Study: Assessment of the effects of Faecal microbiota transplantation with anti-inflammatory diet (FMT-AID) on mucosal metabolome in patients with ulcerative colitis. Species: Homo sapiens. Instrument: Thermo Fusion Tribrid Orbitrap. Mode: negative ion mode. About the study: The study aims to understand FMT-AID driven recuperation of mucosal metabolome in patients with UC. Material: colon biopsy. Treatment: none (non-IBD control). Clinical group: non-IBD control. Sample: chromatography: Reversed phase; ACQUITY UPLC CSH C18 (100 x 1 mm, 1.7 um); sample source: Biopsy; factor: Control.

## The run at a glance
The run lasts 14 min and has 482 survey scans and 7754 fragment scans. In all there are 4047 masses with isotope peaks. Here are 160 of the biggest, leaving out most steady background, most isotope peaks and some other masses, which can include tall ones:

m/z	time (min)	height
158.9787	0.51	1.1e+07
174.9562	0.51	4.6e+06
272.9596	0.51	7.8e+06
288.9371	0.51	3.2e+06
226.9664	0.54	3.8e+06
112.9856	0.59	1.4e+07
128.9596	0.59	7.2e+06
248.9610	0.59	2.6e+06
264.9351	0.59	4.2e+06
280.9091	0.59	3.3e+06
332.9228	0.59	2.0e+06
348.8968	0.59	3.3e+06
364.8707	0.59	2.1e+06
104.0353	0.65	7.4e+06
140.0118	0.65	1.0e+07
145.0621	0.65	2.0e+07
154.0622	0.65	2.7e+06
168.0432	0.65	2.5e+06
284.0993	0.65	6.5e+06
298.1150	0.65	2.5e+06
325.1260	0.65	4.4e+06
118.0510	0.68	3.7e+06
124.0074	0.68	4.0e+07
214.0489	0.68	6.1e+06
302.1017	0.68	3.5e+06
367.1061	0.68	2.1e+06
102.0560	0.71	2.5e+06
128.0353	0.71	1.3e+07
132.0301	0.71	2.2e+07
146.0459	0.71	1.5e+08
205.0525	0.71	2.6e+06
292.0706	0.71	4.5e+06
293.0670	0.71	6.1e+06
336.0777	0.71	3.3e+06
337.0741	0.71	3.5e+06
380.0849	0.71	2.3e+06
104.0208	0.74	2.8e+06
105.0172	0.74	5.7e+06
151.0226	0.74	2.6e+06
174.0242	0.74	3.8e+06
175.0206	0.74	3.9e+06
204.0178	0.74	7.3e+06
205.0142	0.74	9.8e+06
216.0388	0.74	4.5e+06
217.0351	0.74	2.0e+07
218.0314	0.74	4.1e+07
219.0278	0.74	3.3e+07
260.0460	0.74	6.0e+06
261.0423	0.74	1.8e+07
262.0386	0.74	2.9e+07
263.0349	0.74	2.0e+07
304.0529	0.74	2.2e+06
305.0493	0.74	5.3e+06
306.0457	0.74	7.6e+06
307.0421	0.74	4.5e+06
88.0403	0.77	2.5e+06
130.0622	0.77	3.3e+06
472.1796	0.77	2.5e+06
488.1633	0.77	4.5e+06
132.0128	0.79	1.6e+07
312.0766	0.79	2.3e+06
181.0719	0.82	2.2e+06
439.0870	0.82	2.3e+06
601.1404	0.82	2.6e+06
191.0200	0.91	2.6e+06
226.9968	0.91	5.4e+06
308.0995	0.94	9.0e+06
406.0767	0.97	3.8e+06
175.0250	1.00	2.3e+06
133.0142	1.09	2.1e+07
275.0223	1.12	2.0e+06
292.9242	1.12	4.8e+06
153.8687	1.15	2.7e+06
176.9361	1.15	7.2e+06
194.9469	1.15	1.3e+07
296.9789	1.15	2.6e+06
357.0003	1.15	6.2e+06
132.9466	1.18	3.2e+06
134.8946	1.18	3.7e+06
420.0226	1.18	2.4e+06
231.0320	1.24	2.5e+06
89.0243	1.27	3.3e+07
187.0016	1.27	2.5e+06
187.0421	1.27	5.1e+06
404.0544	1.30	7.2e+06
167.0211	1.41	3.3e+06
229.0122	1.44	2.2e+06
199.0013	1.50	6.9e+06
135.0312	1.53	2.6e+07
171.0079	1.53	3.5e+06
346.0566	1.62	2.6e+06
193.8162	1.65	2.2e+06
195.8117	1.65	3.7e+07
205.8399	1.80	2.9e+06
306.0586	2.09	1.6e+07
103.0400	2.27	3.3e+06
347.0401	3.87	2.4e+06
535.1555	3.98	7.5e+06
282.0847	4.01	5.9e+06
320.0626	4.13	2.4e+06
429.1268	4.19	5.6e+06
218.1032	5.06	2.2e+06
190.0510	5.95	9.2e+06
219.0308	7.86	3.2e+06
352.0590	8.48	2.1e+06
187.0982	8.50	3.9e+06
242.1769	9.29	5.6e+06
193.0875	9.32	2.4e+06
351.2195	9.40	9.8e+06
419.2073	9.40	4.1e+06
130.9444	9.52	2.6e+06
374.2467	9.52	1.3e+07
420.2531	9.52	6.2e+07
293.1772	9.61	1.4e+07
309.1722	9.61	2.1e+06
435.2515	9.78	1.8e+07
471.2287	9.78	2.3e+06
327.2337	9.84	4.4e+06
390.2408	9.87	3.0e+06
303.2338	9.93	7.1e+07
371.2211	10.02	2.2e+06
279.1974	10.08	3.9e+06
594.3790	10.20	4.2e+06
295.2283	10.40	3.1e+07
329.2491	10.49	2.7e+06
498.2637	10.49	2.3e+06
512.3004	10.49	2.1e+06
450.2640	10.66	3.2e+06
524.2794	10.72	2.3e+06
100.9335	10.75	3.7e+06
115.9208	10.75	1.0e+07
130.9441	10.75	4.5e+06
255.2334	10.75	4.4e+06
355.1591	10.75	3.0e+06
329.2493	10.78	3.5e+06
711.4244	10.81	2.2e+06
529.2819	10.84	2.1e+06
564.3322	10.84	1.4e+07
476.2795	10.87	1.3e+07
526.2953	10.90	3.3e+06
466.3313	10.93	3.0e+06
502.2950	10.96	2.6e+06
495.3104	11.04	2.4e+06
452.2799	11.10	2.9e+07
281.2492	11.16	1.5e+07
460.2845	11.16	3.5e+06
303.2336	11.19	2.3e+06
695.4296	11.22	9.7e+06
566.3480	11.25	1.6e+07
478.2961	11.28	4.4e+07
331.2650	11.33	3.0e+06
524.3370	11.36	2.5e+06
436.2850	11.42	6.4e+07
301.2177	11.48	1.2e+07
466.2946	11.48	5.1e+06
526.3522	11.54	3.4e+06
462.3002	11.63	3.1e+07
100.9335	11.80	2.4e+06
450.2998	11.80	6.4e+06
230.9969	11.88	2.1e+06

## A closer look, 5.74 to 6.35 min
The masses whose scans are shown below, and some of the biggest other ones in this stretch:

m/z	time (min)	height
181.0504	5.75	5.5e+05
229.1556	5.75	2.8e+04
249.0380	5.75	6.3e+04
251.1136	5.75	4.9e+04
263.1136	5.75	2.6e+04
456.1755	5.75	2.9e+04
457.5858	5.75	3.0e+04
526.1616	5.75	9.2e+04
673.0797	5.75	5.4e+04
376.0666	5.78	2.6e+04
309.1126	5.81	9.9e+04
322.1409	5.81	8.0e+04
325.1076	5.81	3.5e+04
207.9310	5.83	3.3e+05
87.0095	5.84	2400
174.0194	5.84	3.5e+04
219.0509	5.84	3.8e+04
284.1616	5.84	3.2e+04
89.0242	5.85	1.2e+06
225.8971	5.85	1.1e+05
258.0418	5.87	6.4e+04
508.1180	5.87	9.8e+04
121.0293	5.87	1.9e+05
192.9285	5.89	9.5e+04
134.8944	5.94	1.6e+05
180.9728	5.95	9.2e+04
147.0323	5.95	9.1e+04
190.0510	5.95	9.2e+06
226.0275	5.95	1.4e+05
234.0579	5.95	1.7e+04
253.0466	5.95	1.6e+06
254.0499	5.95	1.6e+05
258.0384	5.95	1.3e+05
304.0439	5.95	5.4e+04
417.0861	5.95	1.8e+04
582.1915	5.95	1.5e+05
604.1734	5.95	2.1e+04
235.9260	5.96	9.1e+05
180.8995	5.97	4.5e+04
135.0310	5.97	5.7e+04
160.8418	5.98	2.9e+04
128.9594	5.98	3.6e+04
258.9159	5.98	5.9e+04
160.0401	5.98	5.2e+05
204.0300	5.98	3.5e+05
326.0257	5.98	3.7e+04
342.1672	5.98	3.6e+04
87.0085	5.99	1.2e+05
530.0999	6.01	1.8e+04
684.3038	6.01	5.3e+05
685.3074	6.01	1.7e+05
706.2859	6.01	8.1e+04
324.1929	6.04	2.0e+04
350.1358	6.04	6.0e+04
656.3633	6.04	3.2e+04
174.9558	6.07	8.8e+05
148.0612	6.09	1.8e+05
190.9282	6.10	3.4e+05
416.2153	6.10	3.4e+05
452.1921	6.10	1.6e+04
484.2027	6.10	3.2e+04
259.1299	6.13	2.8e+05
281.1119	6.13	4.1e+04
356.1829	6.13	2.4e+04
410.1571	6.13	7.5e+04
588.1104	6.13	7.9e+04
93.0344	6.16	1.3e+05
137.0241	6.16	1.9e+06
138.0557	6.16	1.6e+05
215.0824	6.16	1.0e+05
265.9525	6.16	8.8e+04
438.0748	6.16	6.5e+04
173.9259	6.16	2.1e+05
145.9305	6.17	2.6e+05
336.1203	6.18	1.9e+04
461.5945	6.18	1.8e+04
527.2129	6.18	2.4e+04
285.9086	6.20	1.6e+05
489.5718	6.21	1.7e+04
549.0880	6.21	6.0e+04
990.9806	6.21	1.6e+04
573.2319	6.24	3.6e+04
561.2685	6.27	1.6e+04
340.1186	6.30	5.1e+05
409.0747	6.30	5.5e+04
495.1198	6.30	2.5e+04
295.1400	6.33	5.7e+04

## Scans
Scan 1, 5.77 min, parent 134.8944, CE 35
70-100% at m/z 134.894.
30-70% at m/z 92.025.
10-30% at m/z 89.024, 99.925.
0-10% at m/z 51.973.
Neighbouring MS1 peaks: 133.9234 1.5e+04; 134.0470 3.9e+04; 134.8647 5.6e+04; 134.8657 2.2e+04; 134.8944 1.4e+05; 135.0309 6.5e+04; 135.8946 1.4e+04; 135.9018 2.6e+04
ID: Likely inorganic or metal-containing ion. A better scan would help confirm this. Estimated probability 0.78. The spectrum may be mixed.

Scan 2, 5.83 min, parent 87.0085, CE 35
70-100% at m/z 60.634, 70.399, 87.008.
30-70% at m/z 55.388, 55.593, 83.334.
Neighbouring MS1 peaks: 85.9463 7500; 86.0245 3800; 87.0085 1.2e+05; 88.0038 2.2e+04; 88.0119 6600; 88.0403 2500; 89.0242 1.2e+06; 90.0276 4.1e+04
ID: Ion formula C3H3O3-; adduct and structure open. Possibly formed in the source. Much of the strong signal is not assigned to this ion.

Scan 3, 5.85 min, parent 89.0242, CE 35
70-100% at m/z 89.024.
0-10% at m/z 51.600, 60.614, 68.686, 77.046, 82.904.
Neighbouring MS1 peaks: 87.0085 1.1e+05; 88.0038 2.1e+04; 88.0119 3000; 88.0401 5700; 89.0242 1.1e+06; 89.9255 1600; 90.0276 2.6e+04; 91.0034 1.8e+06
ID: Tentative composition C3H5O3-. A better scan would help confirm this.

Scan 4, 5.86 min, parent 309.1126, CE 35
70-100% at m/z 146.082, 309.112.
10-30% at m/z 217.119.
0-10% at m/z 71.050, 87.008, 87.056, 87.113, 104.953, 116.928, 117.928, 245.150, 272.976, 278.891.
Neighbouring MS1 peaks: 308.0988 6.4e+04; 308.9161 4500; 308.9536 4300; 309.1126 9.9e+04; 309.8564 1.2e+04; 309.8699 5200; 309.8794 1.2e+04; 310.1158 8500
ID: Ion C11H21N2O6S-, likely [M-H]- of C11H22N2O6S; structure open. Estimated probability 0.95. Likely class: Carboxylic acids and derivatives.
Annotated peaks: m/z 71.050 C4H7O-; m/z 87.008 C3H3O3-; m/z 87.056 C3H7N2O-; m/z 146.082 C6H12NO3-; m/z 217.119 C9H17N2O4- (C2H4O2S lost); m/z 245.150 C11H21N2O4- (O2S lost); m/z 309.112 C11H21N2O6S- precursor
Chance of each structure for C11H22N2O6S [M-H]-: CC(C)(CO)C(O)C(=O)NCCC(=O)NCCS(=O)O (in silico) 0.23; other 0.77

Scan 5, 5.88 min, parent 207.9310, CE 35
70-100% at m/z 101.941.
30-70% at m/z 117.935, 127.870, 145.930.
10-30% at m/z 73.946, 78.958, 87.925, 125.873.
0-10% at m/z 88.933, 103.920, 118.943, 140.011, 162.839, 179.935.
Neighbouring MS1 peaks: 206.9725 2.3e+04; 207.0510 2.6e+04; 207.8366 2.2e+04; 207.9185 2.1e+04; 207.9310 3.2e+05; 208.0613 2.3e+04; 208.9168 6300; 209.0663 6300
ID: Likely inorganic or metal-containing ion. Estimated probability 0.80.

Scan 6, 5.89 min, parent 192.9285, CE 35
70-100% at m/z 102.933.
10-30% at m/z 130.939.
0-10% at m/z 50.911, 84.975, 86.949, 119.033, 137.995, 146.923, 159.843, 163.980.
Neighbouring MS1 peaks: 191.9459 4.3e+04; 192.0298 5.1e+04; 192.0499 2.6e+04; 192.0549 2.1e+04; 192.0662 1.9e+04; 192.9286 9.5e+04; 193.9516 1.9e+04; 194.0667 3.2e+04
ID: Likely inorganic or metal-containing ion. Estimated probability 0.80.

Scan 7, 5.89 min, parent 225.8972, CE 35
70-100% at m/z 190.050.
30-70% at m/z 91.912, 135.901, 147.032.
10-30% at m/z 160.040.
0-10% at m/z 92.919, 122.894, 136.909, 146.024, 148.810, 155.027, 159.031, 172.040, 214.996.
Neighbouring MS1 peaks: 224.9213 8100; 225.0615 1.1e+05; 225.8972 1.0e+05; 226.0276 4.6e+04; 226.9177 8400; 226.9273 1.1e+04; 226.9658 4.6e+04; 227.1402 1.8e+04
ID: Likely inorganic or metal-containing ion. Estimated probability 0.80.

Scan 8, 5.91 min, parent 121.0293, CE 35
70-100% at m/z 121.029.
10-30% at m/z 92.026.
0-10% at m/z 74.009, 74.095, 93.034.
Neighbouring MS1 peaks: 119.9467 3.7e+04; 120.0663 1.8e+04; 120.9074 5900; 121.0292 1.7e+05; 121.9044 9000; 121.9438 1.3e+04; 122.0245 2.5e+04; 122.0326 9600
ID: Tentatively 4-hydroxybenzaldehyde, O=Cc1ccc(O)cc1 or a related isomer (C7H6O2, [M-H]-). Estimated probability 0.52. Likely class: Organooxygen compounds.
Annotated peaks: m/z 92.026 C6H4O-•; m/z 93.034 C6H5O- (CO lost); m/z 121.029 C7H5O2- precursor
Chance of each structure for C7H6O2 [M-H]-: 4-hydroxybenzaldehyde, O=Cc1ccc(O)cc1 0.48; 3-Hydroxybenzaldehyde, O=Cc1cccc(O)c1 0.13; 2-Hydroxybenzaldehyde, O=Cc1ccccc1O 0.11; other 0.28

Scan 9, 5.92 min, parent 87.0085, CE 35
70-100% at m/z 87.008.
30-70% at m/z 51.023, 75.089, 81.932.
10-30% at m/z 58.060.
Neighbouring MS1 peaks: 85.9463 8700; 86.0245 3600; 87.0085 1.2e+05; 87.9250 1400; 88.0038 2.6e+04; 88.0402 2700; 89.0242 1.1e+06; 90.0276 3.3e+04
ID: Tentative composition C3H3O3-. Much of the strong signal is not assigned to this ion.

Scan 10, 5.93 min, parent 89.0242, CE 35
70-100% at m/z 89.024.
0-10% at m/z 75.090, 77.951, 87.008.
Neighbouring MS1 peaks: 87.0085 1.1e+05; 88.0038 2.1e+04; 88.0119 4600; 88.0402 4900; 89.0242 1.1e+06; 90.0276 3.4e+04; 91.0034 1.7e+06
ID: Tentative composition C3H5O3-.

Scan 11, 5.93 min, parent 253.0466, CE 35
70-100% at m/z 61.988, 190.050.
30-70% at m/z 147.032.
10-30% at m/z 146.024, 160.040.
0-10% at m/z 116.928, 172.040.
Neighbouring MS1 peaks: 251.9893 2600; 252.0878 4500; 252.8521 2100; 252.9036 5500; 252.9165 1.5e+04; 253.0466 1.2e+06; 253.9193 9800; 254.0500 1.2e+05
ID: Ion formula C10H9N2O6-; adduct and structure open. Estimated probability 0.99.
Annotated peaks: m/z 147.032 C8H5NO2-•; m/z 160.040 C9H6NO2- (CH3NO4 lost)

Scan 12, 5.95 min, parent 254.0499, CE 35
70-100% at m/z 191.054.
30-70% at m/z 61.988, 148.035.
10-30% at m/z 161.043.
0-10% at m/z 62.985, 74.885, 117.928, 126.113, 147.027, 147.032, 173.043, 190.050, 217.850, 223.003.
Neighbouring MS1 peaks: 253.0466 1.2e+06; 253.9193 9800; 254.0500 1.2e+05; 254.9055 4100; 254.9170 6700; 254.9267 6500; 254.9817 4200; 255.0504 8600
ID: Ion formula C10H9N2O6-; adduct and structure open. The selected precursor is its M+1 isotope peak.

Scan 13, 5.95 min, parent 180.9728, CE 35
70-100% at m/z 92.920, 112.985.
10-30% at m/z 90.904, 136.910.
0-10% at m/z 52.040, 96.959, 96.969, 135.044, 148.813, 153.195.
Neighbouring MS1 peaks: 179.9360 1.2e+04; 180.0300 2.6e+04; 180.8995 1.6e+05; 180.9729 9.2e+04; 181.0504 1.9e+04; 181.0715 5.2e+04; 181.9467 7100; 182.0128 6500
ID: Likely inorganic or metal-containing ion. Estimated probability 0.80. The spectrum may be mixed.

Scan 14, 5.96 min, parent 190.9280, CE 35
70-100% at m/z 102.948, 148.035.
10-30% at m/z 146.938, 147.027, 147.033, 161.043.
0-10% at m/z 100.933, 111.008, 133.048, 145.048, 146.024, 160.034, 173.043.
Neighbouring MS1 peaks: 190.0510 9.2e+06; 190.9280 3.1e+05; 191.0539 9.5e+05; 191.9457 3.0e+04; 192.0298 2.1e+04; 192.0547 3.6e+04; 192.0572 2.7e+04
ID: Likely inorganic or metal-containing ion. A better scan would help confirm this. Estimated probability 0.78. The spectrum may be mixed.

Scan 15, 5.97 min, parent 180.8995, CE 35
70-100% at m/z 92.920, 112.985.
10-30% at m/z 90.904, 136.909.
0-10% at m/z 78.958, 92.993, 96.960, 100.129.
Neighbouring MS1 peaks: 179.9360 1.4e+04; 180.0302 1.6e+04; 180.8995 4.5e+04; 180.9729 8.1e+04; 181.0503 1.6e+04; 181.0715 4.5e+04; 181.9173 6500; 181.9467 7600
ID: Likely inorganic or metal-containing ion. Estimated probability 0.80. The spectrum may be mixed.

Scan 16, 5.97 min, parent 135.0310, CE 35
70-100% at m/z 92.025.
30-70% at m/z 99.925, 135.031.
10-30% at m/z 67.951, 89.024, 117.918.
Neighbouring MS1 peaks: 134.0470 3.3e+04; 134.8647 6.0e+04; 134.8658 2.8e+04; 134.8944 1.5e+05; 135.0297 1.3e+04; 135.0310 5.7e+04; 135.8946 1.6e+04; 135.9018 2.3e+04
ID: Ion formula C4H7O5-; adduct and structure open. A better scan would help confirm this. The spectrum may be mixed.

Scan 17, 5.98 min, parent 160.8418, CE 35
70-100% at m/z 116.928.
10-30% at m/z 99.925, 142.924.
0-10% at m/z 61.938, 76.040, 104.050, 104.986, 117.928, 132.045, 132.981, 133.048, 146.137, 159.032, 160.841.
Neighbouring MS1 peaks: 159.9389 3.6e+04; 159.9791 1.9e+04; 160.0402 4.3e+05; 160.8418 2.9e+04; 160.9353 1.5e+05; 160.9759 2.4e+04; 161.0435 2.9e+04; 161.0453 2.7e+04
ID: Likely inorganic or metal-containing ion. Estimated probability 0.80. The spectrum may be mixed.

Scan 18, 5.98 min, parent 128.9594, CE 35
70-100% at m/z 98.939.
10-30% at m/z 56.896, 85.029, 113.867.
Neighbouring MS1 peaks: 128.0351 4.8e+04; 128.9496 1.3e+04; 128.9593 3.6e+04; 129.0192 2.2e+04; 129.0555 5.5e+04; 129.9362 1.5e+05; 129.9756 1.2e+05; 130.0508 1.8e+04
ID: Likely inorganic or metal-containing ion. Estimated probability 0.65. The spectrum may be mixed.

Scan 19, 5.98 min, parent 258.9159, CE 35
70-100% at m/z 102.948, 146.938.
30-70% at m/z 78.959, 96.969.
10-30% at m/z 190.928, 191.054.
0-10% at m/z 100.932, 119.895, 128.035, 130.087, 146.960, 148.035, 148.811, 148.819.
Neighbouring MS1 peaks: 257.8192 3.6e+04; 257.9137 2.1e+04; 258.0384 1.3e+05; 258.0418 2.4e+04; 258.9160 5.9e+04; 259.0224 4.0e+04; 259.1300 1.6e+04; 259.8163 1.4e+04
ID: Likely inorganic or metal-containing ion. Estimated probability 0.80. The spectrum may be mixed.

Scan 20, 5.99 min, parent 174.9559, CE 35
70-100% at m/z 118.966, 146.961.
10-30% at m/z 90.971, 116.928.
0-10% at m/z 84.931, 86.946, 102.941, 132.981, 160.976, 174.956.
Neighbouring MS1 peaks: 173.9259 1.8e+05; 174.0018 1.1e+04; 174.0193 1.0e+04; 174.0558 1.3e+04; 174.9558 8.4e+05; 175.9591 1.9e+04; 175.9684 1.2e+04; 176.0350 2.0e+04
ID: Probably not a sample metabolite as such: calcium adduct ion, CaC3H3O6-. Estimated probability 0.89.

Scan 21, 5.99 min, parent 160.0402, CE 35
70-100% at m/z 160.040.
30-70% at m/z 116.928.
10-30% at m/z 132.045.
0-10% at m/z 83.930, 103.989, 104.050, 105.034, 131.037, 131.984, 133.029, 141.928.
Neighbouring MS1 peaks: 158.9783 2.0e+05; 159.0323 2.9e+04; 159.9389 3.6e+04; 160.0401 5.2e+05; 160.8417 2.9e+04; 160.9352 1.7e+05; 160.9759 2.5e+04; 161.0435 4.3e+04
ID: Appears at about the same time as scan 11, whose fragments include this mass, so it may be a piece broken off in the ion source. Going by this scan only: Ion C9H6NO2-, likely [M-H]- of C9H7NO2; structure open.

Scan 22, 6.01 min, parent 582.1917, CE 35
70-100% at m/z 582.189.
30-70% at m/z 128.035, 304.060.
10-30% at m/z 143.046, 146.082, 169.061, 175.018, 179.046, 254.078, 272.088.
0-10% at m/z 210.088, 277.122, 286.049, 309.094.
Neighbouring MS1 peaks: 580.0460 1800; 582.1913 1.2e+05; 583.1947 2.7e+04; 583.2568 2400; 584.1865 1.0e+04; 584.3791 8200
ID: Ion C21H36N5O10S2-, likely [M-H]- of C21H37N5O10S2; structure open. Estimated probability 0.75.
Annotated peaks: m/z 128.035 C5H6NO3-; m/z 143.046 C5H7N2O3-; m/z 146.082 C6H12NO3-; m/z 169.061 C7H9N2O3-; m/z 179.046 C8H7N2O3-; m/z 210.088 C9H12N3O3-; m/z 582.189 C21H36N5O10S2- precursor

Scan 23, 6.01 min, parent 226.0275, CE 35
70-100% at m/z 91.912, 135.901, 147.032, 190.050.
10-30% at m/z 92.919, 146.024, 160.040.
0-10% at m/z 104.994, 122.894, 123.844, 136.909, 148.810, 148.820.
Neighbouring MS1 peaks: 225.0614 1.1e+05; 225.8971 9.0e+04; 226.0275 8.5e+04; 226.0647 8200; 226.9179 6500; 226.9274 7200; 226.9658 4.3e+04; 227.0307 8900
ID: Ion formula C10H9ClNO3-; adduct and structure open. Estimated probability 0.95.
Annotated peaks: m/z 147.032 C8H5NO2-•; m/z 160.040 C9H6NO2- (CH3ClO lost); m/z 190.050 C10H8NO3- (HCl lost)

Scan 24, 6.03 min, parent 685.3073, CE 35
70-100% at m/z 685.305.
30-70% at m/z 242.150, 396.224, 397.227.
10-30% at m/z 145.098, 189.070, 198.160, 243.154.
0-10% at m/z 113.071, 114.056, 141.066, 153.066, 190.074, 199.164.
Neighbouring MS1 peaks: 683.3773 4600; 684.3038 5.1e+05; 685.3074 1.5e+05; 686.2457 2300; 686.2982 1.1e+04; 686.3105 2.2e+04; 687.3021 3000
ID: Ion C29H46N7O10S-, likely [M-H]- of C29H47N7O10S; structure open. The selected precursor is its M+1 isotope peak. Estimated probability 0.87.

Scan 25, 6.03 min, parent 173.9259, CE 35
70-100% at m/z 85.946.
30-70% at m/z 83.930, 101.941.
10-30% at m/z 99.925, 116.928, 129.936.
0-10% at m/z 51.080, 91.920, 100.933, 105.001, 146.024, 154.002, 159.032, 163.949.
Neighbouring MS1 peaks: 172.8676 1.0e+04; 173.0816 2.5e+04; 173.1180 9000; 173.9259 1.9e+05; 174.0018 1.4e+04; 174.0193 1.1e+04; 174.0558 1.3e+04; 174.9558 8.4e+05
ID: Likely inorganic or metal-containing ion. Estimated probability 0.80.

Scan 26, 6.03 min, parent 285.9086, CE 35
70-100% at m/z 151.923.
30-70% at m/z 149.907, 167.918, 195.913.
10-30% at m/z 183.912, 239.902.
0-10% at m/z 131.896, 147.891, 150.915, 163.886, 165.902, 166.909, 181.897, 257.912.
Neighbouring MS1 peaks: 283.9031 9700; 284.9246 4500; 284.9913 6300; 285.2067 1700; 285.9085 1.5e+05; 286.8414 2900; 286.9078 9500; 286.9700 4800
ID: Likely inorganic or metal-containing ion. Estimated probability 0.80.

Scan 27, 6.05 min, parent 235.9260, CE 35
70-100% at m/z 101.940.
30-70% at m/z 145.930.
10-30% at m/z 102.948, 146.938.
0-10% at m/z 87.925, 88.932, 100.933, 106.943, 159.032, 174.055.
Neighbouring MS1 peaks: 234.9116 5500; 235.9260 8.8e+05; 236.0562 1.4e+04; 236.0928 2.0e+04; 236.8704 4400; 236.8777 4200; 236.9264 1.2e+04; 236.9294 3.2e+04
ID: Likely inorganic or metal-containing ion. Estimated probability 0.80.

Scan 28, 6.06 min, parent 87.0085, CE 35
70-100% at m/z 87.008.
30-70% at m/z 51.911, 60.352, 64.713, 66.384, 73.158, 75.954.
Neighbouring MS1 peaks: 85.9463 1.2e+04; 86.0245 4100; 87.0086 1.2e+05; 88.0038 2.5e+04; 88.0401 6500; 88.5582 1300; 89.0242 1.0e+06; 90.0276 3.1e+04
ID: Tentative composition C3H3O3-. Possibly formed in the source. Much of the strong signal is not assigned to this ion.

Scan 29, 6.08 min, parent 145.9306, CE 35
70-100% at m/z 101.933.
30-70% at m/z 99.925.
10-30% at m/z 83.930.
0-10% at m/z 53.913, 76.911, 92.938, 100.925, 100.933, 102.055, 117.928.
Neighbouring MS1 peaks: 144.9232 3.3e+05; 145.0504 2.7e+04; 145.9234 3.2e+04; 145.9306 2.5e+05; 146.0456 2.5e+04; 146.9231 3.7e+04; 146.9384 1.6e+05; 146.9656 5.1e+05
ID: Likely inorganic or metal-containing ion. Estimated probability 0.80.

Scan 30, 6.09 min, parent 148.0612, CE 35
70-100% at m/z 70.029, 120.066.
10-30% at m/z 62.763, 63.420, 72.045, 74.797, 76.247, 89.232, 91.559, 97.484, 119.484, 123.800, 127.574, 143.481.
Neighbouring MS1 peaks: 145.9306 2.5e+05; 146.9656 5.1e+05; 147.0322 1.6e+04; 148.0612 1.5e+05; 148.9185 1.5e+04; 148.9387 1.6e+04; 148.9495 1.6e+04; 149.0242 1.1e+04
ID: Ion C5H10NO4-, likely [M-H]- of C5H11NO4; structure open. Estimated probability 0.97.
Annotated peaks: m/z 70.029 C3H4NO- (C2H6O3 lost); m/z 72.045 C3H6NO- (C2H4O3 lost); m/z 120.066 C4H10NO3- (CO lost)
Chance of each structure for C5H11NO4 [M-H]-: N-[1,3-dihydroxy-2-(hydroxymethyl)propan-2-yl]formamide, O=CNC(CO)(CO)CO 0.30; N-(2,3,4-trihydroxybutyl)formamide, O=CNCC(O)C(O)CO 0.04; N-(1,3,4-trihydroxybutan-2-yl)formamide, O=CNC(CO)C(O)CO 0.04; other 0.62

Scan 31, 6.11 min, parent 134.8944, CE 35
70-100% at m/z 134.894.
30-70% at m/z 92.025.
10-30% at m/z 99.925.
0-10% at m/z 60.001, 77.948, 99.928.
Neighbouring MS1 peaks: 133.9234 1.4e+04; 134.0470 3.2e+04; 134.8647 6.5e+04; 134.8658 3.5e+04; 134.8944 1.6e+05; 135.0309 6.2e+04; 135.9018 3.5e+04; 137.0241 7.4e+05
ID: Likely inorganic or metal-containing ion. A better scan would help confirm this. Estimated probability 0.78. The spectrum may be mixed.

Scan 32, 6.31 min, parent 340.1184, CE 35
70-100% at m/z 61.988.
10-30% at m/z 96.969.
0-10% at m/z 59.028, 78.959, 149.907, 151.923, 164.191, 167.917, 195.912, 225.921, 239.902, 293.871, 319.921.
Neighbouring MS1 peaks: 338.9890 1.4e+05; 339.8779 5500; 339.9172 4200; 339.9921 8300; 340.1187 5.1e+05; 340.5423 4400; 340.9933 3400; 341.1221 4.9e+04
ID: Candidate ion formulas, none certain: C12H23NO8P- 0.23.

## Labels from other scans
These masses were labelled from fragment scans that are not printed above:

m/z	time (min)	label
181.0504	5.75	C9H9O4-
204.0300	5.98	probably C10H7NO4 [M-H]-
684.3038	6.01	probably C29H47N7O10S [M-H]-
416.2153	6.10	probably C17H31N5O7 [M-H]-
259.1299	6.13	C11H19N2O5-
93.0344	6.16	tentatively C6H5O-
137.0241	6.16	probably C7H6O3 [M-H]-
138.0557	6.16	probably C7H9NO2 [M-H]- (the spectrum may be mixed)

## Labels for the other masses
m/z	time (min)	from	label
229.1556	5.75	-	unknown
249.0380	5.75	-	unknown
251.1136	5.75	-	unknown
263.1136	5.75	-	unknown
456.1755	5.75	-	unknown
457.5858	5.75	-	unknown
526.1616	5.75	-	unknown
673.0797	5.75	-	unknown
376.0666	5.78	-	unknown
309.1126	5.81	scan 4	probably C11H22N2O6S [M-H]-
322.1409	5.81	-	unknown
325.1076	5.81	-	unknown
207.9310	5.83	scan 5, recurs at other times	probably an inorganic or metal-containing ion (perhaps background, or a peak's tail)
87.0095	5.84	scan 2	probably C3H3O3- (the spectrum may be mixed)
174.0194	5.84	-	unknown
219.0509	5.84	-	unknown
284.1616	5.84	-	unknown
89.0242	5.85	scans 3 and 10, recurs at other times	tentatively C3H5O3- (perhaps background, or a peak's tail)
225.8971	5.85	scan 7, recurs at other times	probably an inorganic or metal-containing ion (perhaps background, or a peak's tail)
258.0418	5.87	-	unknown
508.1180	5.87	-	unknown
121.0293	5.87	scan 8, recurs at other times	tentatively 4-hydroxybenzaldehyde or an isomer, C7H6O2 [M-H]- (perhaps background, or a peak's tail)
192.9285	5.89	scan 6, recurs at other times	probably an inorganic or metal-containing ion (perhaps background, or a peak's tail)
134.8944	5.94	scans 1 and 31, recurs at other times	probably an inorganic or metal-containing ion (perhaps background, or a peak's tail)
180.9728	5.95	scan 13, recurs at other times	probably an inorganic or metal-containing ion (perhaps background, or a peak's tail)
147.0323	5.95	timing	probably an in-source fragment of the molecule that gives 253.0466 (C10H9N2O6-)
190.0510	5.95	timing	probably [M-H]- of the molecule that gives 226.0275 (C10H9NO3)
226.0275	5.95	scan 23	C10H9ClNO3-, which with 190.0510, 253.0466, 258.0384 and 304.0439 fits [M+Cl]- of C10H9NO3
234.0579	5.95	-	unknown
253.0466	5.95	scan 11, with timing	probably [M+NO3]- of the molecule that gives 226.0275 (C10H9NO3)
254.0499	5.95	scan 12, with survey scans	probably an isotope peak of 253.0466
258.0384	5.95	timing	probably [M-H+HCOONa]- of the molecule that gives 226.0275 (C10H9NO3)
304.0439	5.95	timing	probably [M+CF3COO]- of the molecule that gives 226.0275 (C10H9NO3)
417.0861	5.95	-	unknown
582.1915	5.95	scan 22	probably C21H37N5O10S2 [M-H]-
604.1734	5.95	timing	probably [M+Na-2H]- of the molecule that gives 582.1915 (C21H37N5O10S2)
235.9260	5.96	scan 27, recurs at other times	probably an inorganic or metal-containing ion (perhaps background, or a peak's tail)
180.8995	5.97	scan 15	probably an inorganic or metal-containing ion
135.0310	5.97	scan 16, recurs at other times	probably C4H7O5- (the spectrum may be mixed) (perhaps background, or a peak's tail)
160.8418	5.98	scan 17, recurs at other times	probably an inorganic or metal-containing ion (perhaps background, or a peak's tail)
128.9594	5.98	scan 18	probably an inorganic or metal-containing ion
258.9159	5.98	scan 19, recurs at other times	probably an inorganic or metal-containing ion (perhaps background, or a peak's tail)
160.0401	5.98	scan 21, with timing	C9H6NO2-, probably an in-source fragment of the molecule that gives 253.0466 (C10H9N2O6-)
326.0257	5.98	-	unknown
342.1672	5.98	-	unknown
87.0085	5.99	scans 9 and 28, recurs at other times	tentatively C3H3O3- (the spectrum may be mixed) (perhaps background, or a peak's tail)
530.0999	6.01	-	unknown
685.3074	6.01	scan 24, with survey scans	probably an isotope peak of 684.3038
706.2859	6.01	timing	probably [M+Na-2H]- of the molecule that gives 684.3038 (C29H47N7O10S)
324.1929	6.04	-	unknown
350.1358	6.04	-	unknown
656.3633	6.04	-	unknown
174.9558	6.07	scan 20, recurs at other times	probably a calcium adduct ion (perhaps background, or a peak's tail)
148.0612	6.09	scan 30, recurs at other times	probably C5H11NO4 [M-H]- (perhaps background, or a peak's tail)
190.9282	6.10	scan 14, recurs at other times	probably an inorganic or metal-containing ion (perhaps background, or a peak's tail)
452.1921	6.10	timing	probably [M+Cl]- of the molecule that gives 416.2153 (C17H31N5O7)
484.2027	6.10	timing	probably [M-H+HCOONa]- of the molecule that gives 416.2153 (C17H31N5O7)
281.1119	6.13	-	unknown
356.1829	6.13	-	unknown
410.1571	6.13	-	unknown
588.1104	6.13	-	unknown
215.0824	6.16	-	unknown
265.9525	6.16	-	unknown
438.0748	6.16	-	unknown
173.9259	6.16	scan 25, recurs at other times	probably an inorganic or metal-containing ion (perhaps background, or a peak's tail)
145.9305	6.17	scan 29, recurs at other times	probably an inorganic or metal-containing ion (perhaps background, or a peak's tail)
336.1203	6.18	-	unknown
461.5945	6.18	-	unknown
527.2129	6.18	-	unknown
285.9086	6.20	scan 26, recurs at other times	probably an inorganic or metal-containing ion (perhaps background, or a peak's tail)
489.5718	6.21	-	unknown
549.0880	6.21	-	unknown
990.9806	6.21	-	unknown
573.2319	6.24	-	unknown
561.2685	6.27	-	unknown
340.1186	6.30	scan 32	unknown
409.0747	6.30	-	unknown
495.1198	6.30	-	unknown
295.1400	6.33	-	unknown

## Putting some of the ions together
- At 5.95 min, 2 masses probably come from one molecule, C21H37N5O10S2: 582.1915 [M-H]- and 604.1734 [M+Na-2H]-.
- At 5.95 min, 5 masses probably come from one molecule, C10H9NO3: 226.0275 [M+Cl]-, 190.0510 [M-H]-, 253.0466 [M+NO3]-, 258.0384 [M-H+HCOONa]- and 304.0439 [M+CF3COO]-.
- At 6.01 min, 2 masses probably come from one molecule, C29H47N7O10S: 684.3038 [M-H]- and 706.2859 [M+Na-2H]-.
- At 6.10 min, 3 masses probably come from one molecule, C17H31N5O7: 416.2153 [M-H]-, 452.1921 [M+Cl]- and 484.2027 [M-H+HCOONa]-.